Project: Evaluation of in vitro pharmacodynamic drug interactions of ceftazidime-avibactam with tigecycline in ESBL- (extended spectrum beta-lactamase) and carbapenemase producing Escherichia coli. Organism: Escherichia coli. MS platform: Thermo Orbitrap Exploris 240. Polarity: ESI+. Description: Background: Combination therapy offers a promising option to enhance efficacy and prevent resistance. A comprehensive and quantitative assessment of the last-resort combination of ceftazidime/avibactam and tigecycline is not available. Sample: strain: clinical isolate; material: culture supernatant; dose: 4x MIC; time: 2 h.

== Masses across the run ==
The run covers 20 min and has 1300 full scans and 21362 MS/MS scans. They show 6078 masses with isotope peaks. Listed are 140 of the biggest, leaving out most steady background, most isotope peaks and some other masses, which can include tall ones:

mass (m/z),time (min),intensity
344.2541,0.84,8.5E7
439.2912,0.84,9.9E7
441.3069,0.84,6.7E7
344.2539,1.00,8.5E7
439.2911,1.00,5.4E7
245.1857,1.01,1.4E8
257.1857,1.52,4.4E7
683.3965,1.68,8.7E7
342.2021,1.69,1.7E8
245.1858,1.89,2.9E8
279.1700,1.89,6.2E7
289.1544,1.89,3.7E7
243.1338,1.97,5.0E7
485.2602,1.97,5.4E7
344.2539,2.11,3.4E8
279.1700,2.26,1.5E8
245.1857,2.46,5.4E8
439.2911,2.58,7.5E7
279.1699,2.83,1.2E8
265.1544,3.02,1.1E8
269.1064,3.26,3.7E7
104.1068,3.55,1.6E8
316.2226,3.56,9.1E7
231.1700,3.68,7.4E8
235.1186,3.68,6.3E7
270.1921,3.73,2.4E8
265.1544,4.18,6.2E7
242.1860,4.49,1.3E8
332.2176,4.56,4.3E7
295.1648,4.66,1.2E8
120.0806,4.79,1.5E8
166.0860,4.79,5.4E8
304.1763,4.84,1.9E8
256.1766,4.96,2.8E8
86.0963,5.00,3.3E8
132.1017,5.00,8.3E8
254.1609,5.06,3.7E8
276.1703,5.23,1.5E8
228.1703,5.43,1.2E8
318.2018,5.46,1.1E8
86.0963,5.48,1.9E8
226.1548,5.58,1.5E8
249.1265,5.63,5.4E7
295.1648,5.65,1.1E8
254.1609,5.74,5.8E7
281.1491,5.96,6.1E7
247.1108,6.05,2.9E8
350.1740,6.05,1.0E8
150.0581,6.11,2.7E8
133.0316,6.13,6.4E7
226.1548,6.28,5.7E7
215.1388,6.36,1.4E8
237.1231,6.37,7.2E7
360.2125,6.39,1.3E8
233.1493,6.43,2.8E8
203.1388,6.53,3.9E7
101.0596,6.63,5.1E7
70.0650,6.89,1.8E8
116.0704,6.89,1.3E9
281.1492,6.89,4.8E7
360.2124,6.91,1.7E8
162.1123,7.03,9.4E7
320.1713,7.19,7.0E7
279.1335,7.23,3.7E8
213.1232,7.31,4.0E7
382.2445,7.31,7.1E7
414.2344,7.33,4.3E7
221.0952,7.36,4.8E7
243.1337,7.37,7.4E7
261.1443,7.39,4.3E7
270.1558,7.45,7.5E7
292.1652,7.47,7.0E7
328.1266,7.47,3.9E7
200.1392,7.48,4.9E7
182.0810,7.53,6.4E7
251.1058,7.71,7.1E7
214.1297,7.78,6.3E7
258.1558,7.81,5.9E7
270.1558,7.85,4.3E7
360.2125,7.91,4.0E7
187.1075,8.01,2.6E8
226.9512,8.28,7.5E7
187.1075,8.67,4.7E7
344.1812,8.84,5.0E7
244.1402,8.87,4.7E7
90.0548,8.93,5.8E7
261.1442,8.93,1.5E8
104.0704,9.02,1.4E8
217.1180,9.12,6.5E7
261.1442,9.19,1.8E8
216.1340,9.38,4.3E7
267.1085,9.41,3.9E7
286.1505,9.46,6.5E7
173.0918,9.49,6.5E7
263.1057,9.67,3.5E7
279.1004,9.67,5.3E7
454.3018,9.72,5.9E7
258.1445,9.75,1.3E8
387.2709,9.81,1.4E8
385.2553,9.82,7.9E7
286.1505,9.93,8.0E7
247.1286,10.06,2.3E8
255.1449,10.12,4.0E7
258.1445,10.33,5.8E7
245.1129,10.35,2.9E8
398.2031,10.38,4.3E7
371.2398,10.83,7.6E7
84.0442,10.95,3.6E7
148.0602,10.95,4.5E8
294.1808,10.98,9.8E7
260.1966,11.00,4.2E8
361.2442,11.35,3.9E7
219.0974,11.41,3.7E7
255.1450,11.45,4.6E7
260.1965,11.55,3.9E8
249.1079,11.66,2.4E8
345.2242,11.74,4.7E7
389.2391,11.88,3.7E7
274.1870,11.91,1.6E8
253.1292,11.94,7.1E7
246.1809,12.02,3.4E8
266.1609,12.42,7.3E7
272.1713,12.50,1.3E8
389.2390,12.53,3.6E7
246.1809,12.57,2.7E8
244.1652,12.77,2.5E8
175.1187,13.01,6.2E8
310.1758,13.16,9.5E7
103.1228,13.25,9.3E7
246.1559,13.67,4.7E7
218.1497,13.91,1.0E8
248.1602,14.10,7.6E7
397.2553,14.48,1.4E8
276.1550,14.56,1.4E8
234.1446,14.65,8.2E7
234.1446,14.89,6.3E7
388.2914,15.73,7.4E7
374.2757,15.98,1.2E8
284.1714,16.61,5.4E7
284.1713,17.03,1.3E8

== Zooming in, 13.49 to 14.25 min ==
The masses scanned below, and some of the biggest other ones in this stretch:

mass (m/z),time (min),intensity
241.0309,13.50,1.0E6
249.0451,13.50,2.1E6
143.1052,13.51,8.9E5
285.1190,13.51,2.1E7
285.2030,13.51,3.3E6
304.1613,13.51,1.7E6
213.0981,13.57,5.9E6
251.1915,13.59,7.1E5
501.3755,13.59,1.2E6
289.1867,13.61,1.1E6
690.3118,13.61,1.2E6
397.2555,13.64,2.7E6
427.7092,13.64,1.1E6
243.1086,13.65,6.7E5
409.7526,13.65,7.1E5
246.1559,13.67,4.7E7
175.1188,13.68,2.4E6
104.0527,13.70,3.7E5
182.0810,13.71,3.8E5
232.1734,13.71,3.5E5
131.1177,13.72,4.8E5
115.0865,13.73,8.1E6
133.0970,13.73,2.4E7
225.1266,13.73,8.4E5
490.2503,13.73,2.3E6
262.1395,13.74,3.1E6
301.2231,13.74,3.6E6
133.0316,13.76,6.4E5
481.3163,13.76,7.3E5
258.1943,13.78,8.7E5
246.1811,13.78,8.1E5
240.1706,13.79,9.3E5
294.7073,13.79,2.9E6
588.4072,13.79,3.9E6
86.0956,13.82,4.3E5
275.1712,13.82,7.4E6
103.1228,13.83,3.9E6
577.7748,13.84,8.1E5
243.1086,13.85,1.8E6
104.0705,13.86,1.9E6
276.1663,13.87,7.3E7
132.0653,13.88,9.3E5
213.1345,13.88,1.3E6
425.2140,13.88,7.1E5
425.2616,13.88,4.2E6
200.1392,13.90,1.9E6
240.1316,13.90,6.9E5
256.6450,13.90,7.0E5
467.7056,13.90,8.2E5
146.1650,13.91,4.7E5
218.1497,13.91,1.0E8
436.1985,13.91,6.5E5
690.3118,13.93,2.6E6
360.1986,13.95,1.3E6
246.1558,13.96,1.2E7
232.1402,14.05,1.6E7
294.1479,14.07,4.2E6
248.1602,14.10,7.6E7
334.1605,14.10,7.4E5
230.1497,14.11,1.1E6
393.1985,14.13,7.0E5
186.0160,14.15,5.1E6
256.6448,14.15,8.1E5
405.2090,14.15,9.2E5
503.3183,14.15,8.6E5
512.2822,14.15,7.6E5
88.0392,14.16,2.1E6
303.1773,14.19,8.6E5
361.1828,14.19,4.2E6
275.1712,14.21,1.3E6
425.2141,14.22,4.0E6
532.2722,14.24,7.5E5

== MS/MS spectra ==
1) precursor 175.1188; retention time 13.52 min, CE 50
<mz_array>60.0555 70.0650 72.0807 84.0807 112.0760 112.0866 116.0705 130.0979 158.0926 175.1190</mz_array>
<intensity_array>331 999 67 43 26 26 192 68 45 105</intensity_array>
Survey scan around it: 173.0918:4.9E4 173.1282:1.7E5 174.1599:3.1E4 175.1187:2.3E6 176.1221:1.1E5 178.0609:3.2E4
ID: Arginine, C6H14N4O2, [M+H]+, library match (level 2). SMILES N=C(N)NCCCC(N)C(=O)O Stereochemistry is not determined.
Assigned peaks: m/z 175.1190 C6H15N4O2+ (precursor); m/z 158.0926 C6H12N3O2+ loss of NH3; m/z 130.0979 C5H12N3O+ loss of CH3NO; m/z 116.0705 C5H10NO2+ (*CCCC(N)C(=O)O); m/z 112.0866 C5H10N3+ loss of CH5NO2; m/z 72.0807 C4H10N+; m/z 70.0650 C4H8N+

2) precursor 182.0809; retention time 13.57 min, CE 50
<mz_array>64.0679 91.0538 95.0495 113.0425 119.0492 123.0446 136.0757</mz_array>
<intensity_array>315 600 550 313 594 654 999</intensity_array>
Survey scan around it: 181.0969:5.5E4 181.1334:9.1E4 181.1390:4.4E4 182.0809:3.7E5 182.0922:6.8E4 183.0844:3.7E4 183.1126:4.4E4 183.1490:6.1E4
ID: Neutral formula C9H11NO3 ([M+H]+); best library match Tyrosine, SMILES NC(Cc1ccc(O)cc1)C(=O)O.
Assigned peaks: m/z 136.0757 C8H10NO+ tyrosine immonium; m/z 123.0446 C7H7O2+ loss of C2H5NO; m/z 119.0492 C8H7O+ loss of CH5NO2; m/z 95.0495 C6H7O+ (*c1ccc(O)cc1); m/z 91.0538 C7H7+ benzyl/tropylium

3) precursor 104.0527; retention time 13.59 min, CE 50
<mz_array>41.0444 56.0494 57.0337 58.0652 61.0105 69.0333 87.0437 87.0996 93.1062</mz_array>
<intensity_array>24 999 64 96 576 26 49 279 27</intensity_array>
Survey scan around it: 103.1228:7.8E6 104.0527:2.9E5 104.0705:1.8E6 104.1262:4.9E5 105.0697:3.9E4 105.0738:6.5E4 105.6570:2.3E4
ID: Composition C4H10NS+; not identified further. Possibly formed in the source. Confidence 1.00.
Assigned peaks: m/z 61.0105 C2H5S+ loss of C2H5N; m/z 58.0652 C3H8N+ loss of CH2S; m/z 56.0494 C3H6N+ loss of CH4S

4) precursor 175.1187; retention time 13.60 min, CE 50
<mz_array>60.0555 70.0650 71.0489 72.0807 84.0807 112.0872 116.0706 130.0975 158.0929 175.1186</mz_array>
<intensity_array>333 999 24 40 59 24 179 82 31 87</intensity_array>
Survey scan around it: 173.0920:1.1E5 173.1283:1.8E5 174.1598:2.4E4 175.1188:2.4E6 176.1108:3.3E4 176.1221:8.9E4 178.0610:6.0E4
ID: C6H14N4O2, seen as [M+H]+. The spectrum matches Arginine, N=C(N)NCCCC(N)C(=O)O (MSI level 2). Regioisomers cannot be ruled out by MS2.
Assigned peaks: m/z 175.1186 C6H15N4O2+ (precursor); m/z 158.0929 C6H12N3O2+ loss of NH3; m/z 130.0975 C5H12N3O+ loss of CH3NO; m/z 116.0706 C5H10NO2+ (*CCCC(N)C(=O)O); m/z 112.0872 C5H10N3+ loss of CH5NO2; m/z 72.0807 C4H10N+; m/z 71.0489 C4H7O+; m/z 70.0650 C4H8N+

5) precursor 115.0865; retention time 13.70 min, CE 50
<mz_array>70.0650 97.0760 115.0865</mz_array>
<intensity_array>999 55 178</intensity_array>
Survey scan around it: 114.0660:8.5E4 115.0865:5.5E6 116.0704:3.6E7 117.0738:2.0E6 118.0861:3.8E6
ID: Composition C5H11N2O+; not identified further. Confidence 1.00.
Structure candidates, most likely first: 3-aminopiperidin-2-one, NC1CCCNC1=O as [M+H]+, p=0.27; Ornithine, NCCCC(N)C(=O)O as [M+H-H2O]+, p=0.27; prolinamide, NC(=O)C1CCCN1 as [M+H]+, p=0.07; something else, p=0.39
Assigned peaks: m/z 115.0865 C5H11N2O+ (precursor); m/z 97.0760 C5H9N2+ loss of H2O; m/z 70.0650 C4H8N+ loss of CH3NO

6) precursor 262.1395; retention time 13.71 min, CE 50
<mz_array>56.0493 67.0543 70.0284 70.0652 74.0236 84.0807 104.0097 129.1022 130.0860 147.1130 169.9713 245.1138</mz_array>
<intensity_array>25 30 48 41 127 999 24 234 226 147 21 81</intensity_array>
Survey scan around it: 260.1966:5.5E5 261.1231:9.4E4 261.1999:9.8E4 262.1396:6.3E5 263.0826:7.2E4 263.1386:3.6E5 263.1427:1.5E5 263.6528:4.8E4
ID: C10H20N3O5+; most likely C10H19N3O5 as [M+H]+. No structure assigned. Confidence 1.00. Likely class: Carboxylic acids and derivatives.
Structure candidates for C10H19N3O5 [M+H]+, most likely first: Aspartylysine, NCCCCC(NC(=O)CC(N)C(=O)O)C(=O)O, p=0.48; Alpha-Aspartyl-lysine, NCCCCC(NC(=O)C(N)CC(=O)O)C(=O)O, p=0.03; something else, p=0.49
Assigned peaks: m/z 245.1138 C10H17N2O5+ loss of NH3; m/z 147.1130 C6H15N2O2+; m/z 130.0860 C6H12NO2+; m/z 129.1022 C6H13N2O+; m/z 84.0807 C5H10N+; m/z 74.0236 C2H4NO2+; m/z 70.0652 C4H8N+; m/z 70.0284 C3H4NO+

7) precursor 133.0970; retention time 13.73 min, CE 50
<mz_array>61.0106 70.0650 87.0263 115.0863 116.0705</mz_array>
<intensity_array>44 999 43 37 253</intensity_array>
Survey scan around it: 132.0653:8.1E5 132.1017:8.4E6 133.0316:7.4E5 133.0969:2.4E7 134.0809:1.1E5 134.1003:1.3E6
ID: Likely Ornithine, NCCCC(N)C(=O)O (C5H12N2O2, [M+H]+). Confidence 0.83. Likely class: Carboxylic acids and derivatives.
Structure candidates for C5H12N2O2 [M+H]+, most likely first: Ornithine, NCCCC(N)C(=O)O, p=0.83; something else, p=0.17
Assigned peaks: m/z 116.0705 C5H10NO2+ loss of NH3; m/z 70.0650 C4H8N+ loss of CH5NO2

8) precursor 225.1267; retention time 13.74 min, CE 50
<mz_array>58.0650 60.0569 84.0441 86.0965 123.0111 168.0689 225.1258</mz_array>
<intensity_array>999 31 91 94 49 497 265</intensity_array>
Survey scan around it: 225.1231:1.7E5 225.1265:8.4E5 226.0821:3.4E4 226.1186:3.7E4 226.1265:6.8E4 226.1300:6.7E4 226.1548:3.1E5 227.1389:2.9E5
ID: Composition C8H21N2O3S+; not identified further. Confidence 1.00. Likely class: Organic sulfonic acids and derivatives.
Assigned peaks: m/z 225.1258 C8H21N2O3S+ (precursor); m/z 168.0689 C5H14NO3S+ loss of C3H7N; m/z 123.0111 C3H7O3S+; m/z 86.0965 C5H12N+; m/z 84.0441 C4H6NO+; m/z 58.0650 C3H8N+

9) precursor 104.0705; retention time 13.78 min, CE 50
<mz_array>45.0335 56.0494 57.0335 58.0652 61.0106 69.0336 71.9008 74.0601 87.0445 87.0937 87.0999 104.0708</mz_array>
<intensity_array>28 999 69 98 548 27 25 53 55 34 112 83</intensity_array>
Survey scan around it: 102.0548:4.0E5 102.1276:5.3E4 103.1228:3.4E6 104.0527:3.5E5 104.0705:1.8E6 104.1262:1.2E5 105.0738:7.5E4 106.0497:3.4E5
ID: C4H10NO2+; most likely C4H9NO2 as [M+H]+. No structure assigned. Confidence 0.86.
Structure candidates for C4H9NO2 [M+H]+, most likely first: (3-aminooxetan-3-yl)methanol, NC1(CO)COC1, p=0.11; something else, p=0.89
Assigned peaks: m/z 104.0708 C4H10NO2+ (precursor); m/z 87.0445 C4H7O2+ loss of NH3; m/z 74.0601 C3H8NO+ loss of CH2O; m/z 58.0652 C3H8N+ loss of CH2O2; m/z 57.0335 C3H5O+ loss of CH5NO; m/z 56.0494 C3H6N+ loss of CH4O2

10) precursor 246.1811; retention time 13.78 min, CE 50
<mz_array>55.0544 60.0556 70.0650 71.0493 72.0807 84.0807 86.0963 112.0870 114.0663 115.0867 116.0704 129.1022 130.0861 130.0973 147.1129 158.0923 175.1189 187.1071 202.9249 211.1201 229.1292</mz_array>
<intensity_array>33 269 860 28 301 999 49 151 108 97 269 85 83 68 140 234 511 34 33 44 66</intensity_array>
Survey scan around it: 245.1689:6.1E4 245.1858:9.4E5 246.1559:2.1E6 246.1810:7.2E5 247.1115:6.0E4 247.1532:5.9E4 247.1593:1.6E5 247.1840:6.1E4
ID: C11H24N3O3+; most likely C11H23N3O3 as [M+H]+. No structure assigned. Confidence 0.85. The spectrum may be mixed.
Assigned peaks: m/z 158.0923 C6H12N3O2+ loss of C5H12O; m/z 147.1129 C6H15N2O2+ loss of C5H9NO; m/z 130.0973 C5H12N3O+; m/z 130.0861 C6H12NO2+; m/z 129.1022 C6H13N2O+; m/z 116.0704 C5H10NO2+; m/z 115.0867 C5H11N2O+; m/z 114.0663 C4H8N3O+; m/z 112.0870 C5H10N3+; m/z 86.0963 C5H12N+; m/z 84.0807 C5H10N+; m/z 72.0807 C4H10N+; m/z 70.0650 C4H8N+

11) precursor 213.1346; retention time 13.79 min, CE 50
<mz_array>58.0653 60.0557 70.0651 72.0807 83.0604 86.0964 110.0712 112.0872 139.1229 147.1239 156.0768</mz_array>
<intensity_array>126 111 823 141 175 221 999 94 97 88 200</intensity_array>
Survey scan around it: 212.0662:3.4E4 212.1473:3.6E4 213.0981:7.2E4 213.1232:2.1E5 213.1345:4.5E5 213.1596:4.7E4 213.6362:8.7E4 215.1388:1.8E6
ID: C9H17N4O2+; most likely C9H16N4O2 as [M+H]+. No structure assigned. Confidence 0.72. Likely class: Carboxylic acids and derivatives.
Assigned peaks: m/z 156.0768 C6H10N3O2+ loss of C3H7N; m/z 147.1239 C5H15N4O+ loss of C4H2O; m/z 139.1229 C8H15N2+ loss of CH2N2O2; m/z 112.0872 C5H10N3+; m/z 110.0712 C5H8N3+; m/z 86.0964 C5H12N+; m/z 83.0604 C4H7N2+; m/z 72.0807 C4H10N+; m/z 70.0651 C4H8N+; m/z 58.0653 C3H8N+

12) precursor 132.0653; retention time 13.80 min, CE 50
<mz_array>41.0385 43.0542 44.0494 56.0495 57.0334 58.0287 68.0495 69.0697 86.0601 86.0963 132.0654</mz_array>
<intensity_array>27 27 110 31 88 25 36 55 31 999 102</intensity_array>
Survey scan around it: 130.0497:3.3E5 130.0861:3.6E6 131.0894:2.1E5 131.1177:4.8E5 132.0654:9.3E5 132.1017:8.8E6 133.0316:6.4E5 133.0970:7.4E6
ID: Composition C5H10NO3+; not identified further. Some main peaks are unassigned, so the spectrum may be mixed. The spectrum may be mixed.

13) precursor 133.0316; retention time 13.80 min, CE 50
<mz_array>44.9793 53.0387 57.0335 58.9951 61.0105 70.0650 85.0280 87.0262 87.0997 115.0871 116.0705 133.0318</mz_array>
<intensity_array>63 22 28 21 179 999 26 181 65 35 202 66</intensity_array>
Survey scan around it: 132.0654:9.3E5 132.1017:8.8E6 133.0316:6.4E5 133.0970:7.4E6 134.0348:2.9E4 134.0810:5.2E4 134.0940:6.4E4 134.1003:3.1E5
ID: Not annotated. The spectrum may be mixed.

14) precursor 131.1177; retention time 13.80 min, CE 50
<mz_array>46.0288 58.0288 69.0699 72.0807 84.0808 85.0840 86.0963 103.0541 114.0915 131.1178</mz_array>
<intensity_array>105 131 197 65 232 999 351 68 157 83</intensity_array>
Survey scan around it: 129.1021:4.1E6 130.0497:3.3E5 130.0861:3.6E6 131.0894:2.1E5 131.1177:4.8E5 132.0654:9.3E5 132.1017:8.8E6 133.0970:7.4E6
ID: Composition C6H15N2O+; not identified further. Confidence 1.00.
Assigned peaks: m/z 131.1178 C6H15N2O+ (precursor); m/z 114.0915 C6H12NO+ loss of NH3; m/z 86.0963 C5H12N+ loss of CH3NO; m/z 84.0808 C5H10N+ loss of CH5NO; m/z 72.0807 C4H10N+ loss of C2H5NO; m/z 69.0699 C5H9+ loss of CH6N2O; m/z 58.0288 C2H4NO+ loss of C4H11N; m/z 46.0288 CH4NO+ loss of C5H11N

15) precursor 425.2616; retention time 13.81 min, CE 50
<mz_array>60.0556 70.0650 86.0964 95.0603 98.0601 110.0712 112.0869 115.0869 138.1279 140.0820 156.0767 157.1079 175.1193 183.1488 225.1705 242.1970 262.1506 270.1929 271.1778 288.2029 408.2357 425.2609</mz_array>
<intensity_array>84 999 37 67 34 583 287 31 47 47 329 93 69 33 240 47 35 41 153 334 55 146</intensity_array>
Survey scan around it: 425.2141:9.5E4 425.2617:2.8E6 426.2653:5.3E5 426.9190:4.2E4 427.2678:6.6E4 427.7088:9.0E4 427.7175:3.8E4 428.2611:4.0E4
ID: Comes out with scan 11, and the two masses fit one molecule, C9H16N4O2, as [M+H]+ there and [2M+H]+ here. Going by this scan only: [M+H]+ of C18H32N8O4; a weak lead is CC(C)CC(NC(=O)C(N)CCCN=C(N)N)C(=O)NC(Cc1cnc[nH]1)C(=O)O or something close to it. Confidence 0.52. Likely class: Polypeptides.
Structure candidates for C18H32N8O4 [M+H]+, most likely first: CC(C)CC(NC(=O)C(N)CCCN=C(N)N)C(=O)NC(Cc1cnc[nH]1)C(=O)O, p=0.13; CCC(C)C(NC(=O)C(N)CCCN=C(N)N)C(=O)NC(Cc1cnc[nH]1)C(=O)O, p=0.06; something else, p=0.81
Assigned peaks: m/z 425.2609 C18H33N8O4+ (precursor); m/z 408.2357 C18H30N7O4+ loss of NH3; m/z 288.2029 C12H26N5O3+; m/z 270.1929 C12H24N5O2+; m/z 242.1970 C11H24N5O+; m/z 225.1705 C11H21N4O+; m/z 175.1193 C6H15N4O2+; m/z 157.1079 C6H13N4O+; m/z 156.0767 C6H10N3O2+; m/z 140.0820 C6H10N3O+; m/z 138.1279 C9H16N+; m/z 112.0869 C5H10N3+; m/z 110.0712 C5H8N3+; m/z 95.0603 C5H7N2+; m/z 70.0650 C4H8N+

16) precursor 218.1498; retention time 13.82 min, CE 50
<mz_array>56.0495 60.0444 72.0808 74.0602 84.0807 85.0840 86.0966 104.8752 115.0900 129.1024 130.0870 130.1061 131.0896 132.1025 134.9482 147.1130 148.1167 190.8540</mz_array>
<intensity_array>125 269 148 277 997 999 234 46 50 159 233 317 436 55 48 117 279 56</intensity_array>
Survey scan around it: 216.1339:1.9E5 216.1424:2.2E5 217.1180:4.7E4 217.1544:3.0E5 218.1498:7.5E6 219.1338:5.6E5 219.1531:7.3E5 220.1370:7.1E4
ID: Composition C9H20N3O3+; not identified further. Confidence 0.95.
Assigned peaks: m/z 147.1130 C6H15N2O2+ loss of C3H5NO; m/z 132.1025 C6H14NO2+ loss of C3H6N2O; m/z 130.0870 C6H12NO2+ loss of C3H8N2O; m/z 129.1024 C6H13N2O+ loss of C3H7NO2; m/z 86.0966 C5H12N+; m/z 84.0807 C5H10N+; m/z 74.0602 C3H8NO+; m/z 72.0808 C4H10N+; m/z 60.0444 C2H6NO+; m/z 56.0495 C3H6N+

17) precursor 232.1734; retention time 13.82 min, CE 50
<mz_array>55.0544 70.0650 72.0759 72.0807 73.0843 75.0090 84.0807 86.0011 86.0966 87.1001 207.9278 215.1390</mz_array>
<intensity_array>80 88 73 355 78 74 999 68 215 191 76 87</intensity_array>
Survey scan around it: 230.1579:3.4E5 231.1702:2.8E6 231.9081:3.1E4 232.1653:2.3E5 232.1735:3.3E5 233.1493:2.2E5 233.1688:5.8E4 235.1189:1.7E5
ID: [M+H]+ of C11H22N2O3; a weak lead is ValylIsoleucine, CCC(C)C(NC(=O)C(N)C(C)C)C(=O)O or something close to it. What was isolated is the M+1 isotope of that ion. Confidence 0.53.

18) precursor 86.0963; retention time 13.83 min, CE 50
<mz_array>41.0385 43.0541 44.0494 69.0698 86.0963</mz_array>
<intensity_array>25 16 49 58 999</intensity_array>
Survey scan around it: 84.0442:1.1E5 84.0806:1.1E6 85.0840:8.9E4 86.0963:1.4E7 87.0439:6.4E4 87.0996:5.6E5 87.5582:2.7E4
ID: C5H12N+; most likely C5H11N as [M+H]+. No structure assigned. Confidence 0.74.
Structure candidates for C5H11N [M+H]+, most likely first: pentan-2-imine, CCCC(C)=N, p=0.14; 2-methylbutan-1-imine, CCC(C)C=N, p=0.03; something else, p=0.83
Assigned peaks: m/z 86.0963 C5H12N+ (precursor); m/z 69.0698 C5H9+ loss of NH3; m/z 44.0494 C2H6N+ loss of C3H6; m/z 43.0541 C3H7+ loss of C2H5N; m/z 41.0385 C3H5+ loss of C2H7N

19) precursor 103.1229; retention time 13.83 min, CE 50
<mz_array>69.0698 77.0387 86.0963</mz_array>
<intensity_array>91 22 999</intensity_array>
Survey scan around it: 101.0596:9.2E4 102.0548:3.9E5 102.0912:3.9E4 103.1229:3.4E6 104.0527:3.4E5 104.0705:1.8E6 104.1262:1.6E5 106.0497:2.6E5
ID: Likely Cadaverine, NCCCCCN (C5H14N2, [M+H]+). Confidence 0.86.
Structure candidates for C5H14N2 [M+H]+, most likely first: Cadaverine, NCCCCCN, p=0.86; something else, p=0.14
Assigned peaks: m/z 86.0963 C5H12N+ loss of NH3

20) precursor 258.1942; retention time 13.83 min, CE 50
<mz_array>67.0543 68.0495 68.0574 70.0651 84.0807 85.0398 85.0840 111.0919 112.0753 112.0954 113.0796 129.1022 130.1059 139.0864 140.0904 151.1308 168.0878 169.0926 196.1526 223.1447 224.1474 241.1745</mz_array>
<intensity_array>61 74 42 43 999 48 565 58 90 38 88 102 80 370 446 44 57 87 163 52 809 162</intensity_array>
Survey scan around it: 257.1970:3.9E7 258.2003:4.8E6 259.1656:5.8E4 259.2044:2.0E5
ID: Low-mass fragments fit 129.1022 C6H13N2O+, 111.0919 C6H11N2+, 84.0807 C5H10N+, 68.0495 C4H6N+, 67.0543 C5H7+. Possible markers: 84.0807 (lysine or pipecolate immonium). The spectrum may be mixed.

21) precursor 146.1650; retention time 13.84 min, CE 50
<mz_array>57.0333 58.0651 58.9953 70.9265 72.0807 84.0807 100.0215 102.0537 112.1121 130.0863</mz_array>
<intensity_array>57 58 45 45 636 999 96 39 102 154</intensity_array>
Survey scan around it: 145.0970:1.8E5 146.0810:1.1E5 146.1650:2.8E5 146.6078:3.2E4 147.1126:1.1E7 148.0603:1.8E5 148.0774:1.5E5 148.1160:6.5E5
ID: Likely spermidine, NCCCCNCCCN (C7H19N3, [M+H]+). Some main peaks are unassigned, so the spectrum may be mixed.

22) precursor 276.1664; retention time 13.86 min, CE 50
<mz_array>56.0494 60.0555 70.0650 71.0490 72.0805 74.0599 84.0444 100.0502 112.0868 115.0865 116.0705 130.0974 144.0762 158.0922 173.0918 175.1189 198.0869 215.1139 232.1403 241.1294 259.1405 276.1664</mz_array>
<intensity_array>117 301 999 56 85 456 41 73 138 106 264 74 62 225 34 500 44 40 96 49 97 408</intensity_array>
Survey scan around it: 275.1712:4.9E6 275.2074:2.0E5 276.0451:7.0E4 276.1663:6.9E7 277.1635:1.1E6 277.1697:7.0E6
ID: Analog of Valylarginine (CC(C)C(N)C(=O)NC(CCCN=C(N)N)C(=O)O); mass difference +1.9793, +O -CH2. Ion C10H22N5O4+, neutral C10H21N5O4. The scaffold is a hypothesis.
Assigned peaks: m/z 276.1664 C10H22N5O4+ (precursor); m/z 259.1405 C10H19N4O4+ loss of NH3; m/z 241.1294 C10H17N4O3+ loss of H2O + NH3; m/z 175.1189 C6H15N4O2+; m/z 158.0922 C6H12N3O2+; m/z 144.0762 C5H10N3O2+; m/z 130.0974 C5H12N3O+; m/z 116.0705 C5H10NO2+; m/z 115.0865 C5H11N2O+; m/z 112.0868 C5H10N3+; m/z 74.0599 C3H8NO+; m/z 72.0805 C4H10N+; m/z 70.0650 C4H8N+

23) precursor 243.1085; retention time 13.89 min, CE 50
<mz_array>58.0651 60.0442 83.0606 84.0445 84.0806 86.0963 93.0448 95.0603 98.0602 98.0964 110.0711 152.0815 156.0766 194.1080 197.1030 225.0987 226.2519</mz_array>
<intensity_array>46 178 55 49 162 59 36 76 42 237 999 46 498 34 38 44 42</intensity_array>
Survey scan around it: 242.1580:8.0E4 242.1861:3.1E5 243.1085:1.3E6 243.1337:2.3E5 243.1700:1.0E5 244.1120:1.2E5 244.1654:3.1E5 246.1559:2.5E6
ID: Tentative: Ser-His (C9H14N4O4, [M+H]+), NC(CO)C(=O)NC(Cc1cnc[nH]1)C(=O)O, or a close isomer.
Assigned peaks: m/z 225.0987 C9H13N4O3+ loss of H2O; m/z 197.1030 C8H13N4O2+ loss of CH2O2; m/z 156.0766 C6H10N3O2+ loss of C3H5NO2; m/z 152.0815 C7H10N3O+ loss of C2H5NO3; m/z 110.0711 C5H8N3+; m/z 95.0603 C5H7N2+; m/z 93.0448 C5H5N2+; m/z 83.0606 C4H7N2+; m/z 60.0442 C2H6NO+

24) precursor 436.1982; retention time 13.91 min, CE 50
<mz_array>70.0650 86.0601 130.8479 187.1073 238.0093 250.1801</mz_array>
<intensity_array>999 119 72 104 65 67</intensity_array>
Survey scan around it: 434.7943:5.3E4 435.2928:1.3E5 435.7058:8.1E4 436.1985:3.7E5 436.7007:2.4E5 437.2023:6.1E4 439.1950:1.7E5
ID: Low-mass fragments fit 86.0601 C4H8NO+, 70.0650 C4H8N+. Possible markers: 70.0650 (proline immonium).

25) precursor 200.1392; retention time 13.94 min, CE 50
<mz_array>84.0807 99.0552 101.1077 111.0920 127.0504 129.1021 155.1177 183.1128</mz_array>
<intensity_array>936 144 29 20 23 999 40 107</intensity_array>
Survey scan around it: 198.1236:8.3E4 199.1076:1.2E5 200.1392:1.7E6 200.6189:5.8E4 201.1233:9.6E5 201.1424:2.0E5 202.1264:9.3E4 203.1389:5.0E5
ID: Composition C9H18N3O2+; not identified further. Confidence 0.99.
Assigned peaks: m/z 183.1128 C9H15N2O2+ loss of NH3; m/z 155.1177 C8H15N2O+ loss of CH3NO; m/z 129.1021 C6H13N2O+ loss of C3H5NO; m/z 99.0552 C4H7N2O+; m/z 84.0807 C5H10N+

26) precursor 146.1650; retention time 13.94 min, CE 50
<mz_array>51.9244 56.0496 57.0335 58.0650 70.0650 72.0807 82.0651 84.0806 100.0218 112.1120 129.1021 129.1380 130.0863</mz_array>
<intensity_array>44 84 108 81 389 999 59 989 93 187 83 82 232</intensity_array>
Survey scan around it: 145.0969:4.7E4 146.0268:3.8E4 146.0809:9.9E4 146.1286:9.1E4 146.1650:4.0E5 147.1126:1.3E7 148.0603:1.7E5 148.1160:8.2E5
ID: Likely spermidine, NCCCCNCCCN (C7H19N3, [M+H]+).

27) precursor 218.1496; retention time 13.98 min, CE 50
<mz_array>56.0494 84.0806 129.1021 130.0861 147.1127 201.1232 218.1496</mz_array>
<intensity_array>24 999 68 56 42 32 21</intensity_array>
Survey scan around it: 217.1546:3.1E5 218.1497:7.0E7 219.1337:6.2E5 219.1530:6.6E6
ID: Composition C9H20N3O3+; not identified further. Confidence 1.00.
Assigned peaks: m/z 218.1496 C9H20N3O3+ (precursor); m/z 147.1127 C6H15N2O2+ loss of C3H5NO; m/z 130.0861 C6H12NO2+ loss of C3H8N2O; m/z 129.1021 C6H13N2O+ loss of C3H7NO2; m/z 84.0806 C5H10N+

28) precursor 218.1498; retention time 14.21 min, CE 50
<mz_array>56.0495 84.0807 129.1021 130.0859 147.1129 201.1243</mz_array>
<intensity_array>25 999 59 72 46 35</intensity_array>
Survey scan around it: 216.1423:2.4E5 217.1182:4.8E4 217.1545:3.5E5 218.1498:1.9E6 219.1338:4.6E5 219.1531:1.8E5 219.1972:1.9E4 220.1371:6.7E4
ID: Composition C9H20N3O3+; not identified further. Confidence 1.00. Likely class: Carboxylic acids and derivatives.
Assigned peaks: m/z 147.1129 C6H15N2O2+ loss of C3H5NO; m/z 130.0859 C6H12NO2+ loss of C3H8N2O; m/z 129.1021 C6H13N2O+ loss of C3H7NO2; m/z 84.0807 C5H10N+

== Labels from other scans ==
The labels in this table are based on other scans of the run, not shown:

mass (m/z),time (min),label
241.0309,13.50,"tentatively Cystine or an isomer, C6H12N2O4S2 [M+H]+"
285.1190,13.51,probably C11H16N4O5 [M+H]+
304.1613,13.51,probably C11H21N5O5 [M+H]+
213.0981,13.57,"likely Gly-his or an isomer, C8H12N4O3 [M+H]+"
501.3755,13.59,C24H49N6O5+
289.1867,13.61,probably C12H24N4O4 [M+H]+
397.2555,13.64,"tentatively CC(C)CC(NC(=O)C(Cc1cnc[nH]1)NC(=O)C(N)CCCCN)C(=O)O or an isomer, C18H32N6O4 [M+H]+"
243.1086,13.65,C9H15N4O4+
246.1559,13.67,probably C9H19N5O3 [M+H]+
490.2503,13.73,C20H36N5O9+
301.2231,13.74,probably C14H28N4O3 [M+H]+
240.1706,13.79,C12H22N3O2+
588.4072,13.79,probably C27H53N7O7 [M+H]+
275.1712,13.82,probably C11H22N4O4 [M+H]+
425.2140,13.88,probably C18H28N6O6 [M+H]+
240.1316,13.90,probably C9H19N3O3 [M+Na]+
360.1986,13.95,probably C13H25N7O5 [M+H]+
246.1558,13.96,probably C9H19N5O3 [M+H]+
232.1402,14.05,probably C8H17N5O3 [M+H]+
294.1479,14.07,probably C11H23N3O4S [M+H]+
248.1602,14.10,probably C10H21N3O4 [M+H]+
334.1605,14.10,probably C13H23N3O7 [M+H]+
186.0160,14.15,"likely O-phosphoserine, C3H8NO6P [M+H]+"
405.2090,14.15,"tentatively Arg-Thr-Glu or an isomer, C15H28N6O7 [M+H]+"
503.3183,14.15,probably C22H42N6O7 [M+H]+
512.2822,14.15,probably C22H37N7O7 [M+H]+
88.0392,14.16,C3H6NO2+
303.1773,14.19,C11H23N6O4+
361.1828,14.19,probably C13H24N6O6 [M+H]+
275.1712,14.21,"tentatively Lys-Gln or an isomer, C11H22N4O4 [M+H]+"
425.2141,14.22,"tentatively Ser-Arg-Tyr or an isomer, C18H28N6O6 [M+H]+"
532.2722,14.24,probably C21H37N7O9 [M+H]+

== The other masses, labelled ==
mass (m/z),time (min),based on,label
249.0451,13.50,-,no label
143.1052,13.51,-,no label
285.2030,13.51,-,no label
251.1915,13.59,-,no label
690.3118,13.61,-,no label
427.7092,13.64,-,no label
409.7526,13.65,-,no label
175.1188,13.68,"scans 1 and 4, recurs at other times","putatively Arginine, C6H14N4O2 [M+H]+ (perhaps background, or a peak's tail)"
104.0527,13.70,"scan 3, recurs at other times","C4H10NS+ (perhaps background, or a peak's tail)"
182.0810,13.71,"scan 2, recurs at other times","putatively Tyrosine, C9H11NO3 [M+H]+ (perhaps background, or a peak's tail)"
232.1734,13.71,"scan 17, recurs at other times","perhaps an isotope peak of C11H23N2O3+ (perhaps background, or a peak's tail)"
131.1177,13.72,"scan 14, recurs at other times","C6H15N2O+ (perhaps background, or a peak's tail)"
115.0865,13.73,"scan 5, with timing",probably [M+H-H2O]+ of the molecule that gives 133.0970 (likely Ornithine)
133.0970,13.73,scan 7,"likely Ornithine, C5H12N2O2 [M+H]+"
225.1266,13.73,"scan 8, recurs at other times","C8H21N2O3S+ (perhaps background, or a peak's tail)"
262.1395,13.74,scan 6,probably C10H19N3O5 [M+H]+
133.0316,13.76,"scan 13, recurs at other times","no label (perhaps background, or a peak's tail)"
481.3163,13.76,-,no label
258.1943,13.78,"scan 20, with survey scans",probably an isotope peak of 257.1970
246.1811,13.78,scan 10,probably C11H23N3O3 [M+H]+ (the spectrum may be mixed)
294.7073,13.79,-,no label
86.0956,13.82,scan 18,probably C5H11N [M+H]+
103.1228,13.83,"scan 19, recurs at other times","likely Cadaverine, C5H14N2 [M+H]+ (perhaps background, or a peak's tail)"
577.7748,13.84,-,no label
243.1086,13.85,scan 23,"tentatively Ser-His or an isomer, C9H14N4O4 [M+H]+"
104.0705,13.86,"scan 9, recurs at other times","probably C4H9NO2 [M+H]+ (perhaps background, or a peak's tail)"
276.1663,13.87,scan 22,C10H22N5O4+
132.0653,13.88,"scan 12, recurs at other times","probably C5H10NO3+ (the spectrum may be mixed) (perhaps background, or a peak's tail)"
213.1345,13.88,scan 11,probably C9H16N4O2 [M+H]+
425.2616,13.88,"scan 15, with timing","tentatively CC(C)CC(NC(=O)C(N)CCCN=C(N)N)C(=O)NC(Cc1cnc[nH]1)C(=O)O or an isomer, C18H32N8O4 [M+H]+, though it may just be [2M+H]+ of the molecule that gives 213.1345 (C9H16N4O2)"
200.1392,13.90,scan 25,C9H18N3O2+
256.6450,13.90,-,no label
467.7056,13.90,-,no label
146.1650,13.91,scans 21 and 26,"likely spermidine, C7H19N3 [M+H]+ (the spectrum may be mixed)"
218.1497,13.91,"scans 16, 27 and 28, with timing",probably [M+H]+ of the molecule that gives 240.1316 (C9H19N3O3)
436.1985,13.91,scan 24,no label
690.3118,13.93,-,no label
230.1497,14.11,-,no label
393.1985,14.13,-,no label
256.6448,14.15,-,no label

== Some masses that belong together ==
- At 13.73 min, 2 masses probably come from one molecule, likely Ornithine (C5H12N2O2): 133.0970 [M+H]+ and 115.0865 [M+H-H2O]+.
- At 13.90 min, 2 masses probably come from one molecule, C9H19N3O3: 240.1316 [M+Na]+ and 218.1497 [M+H]+.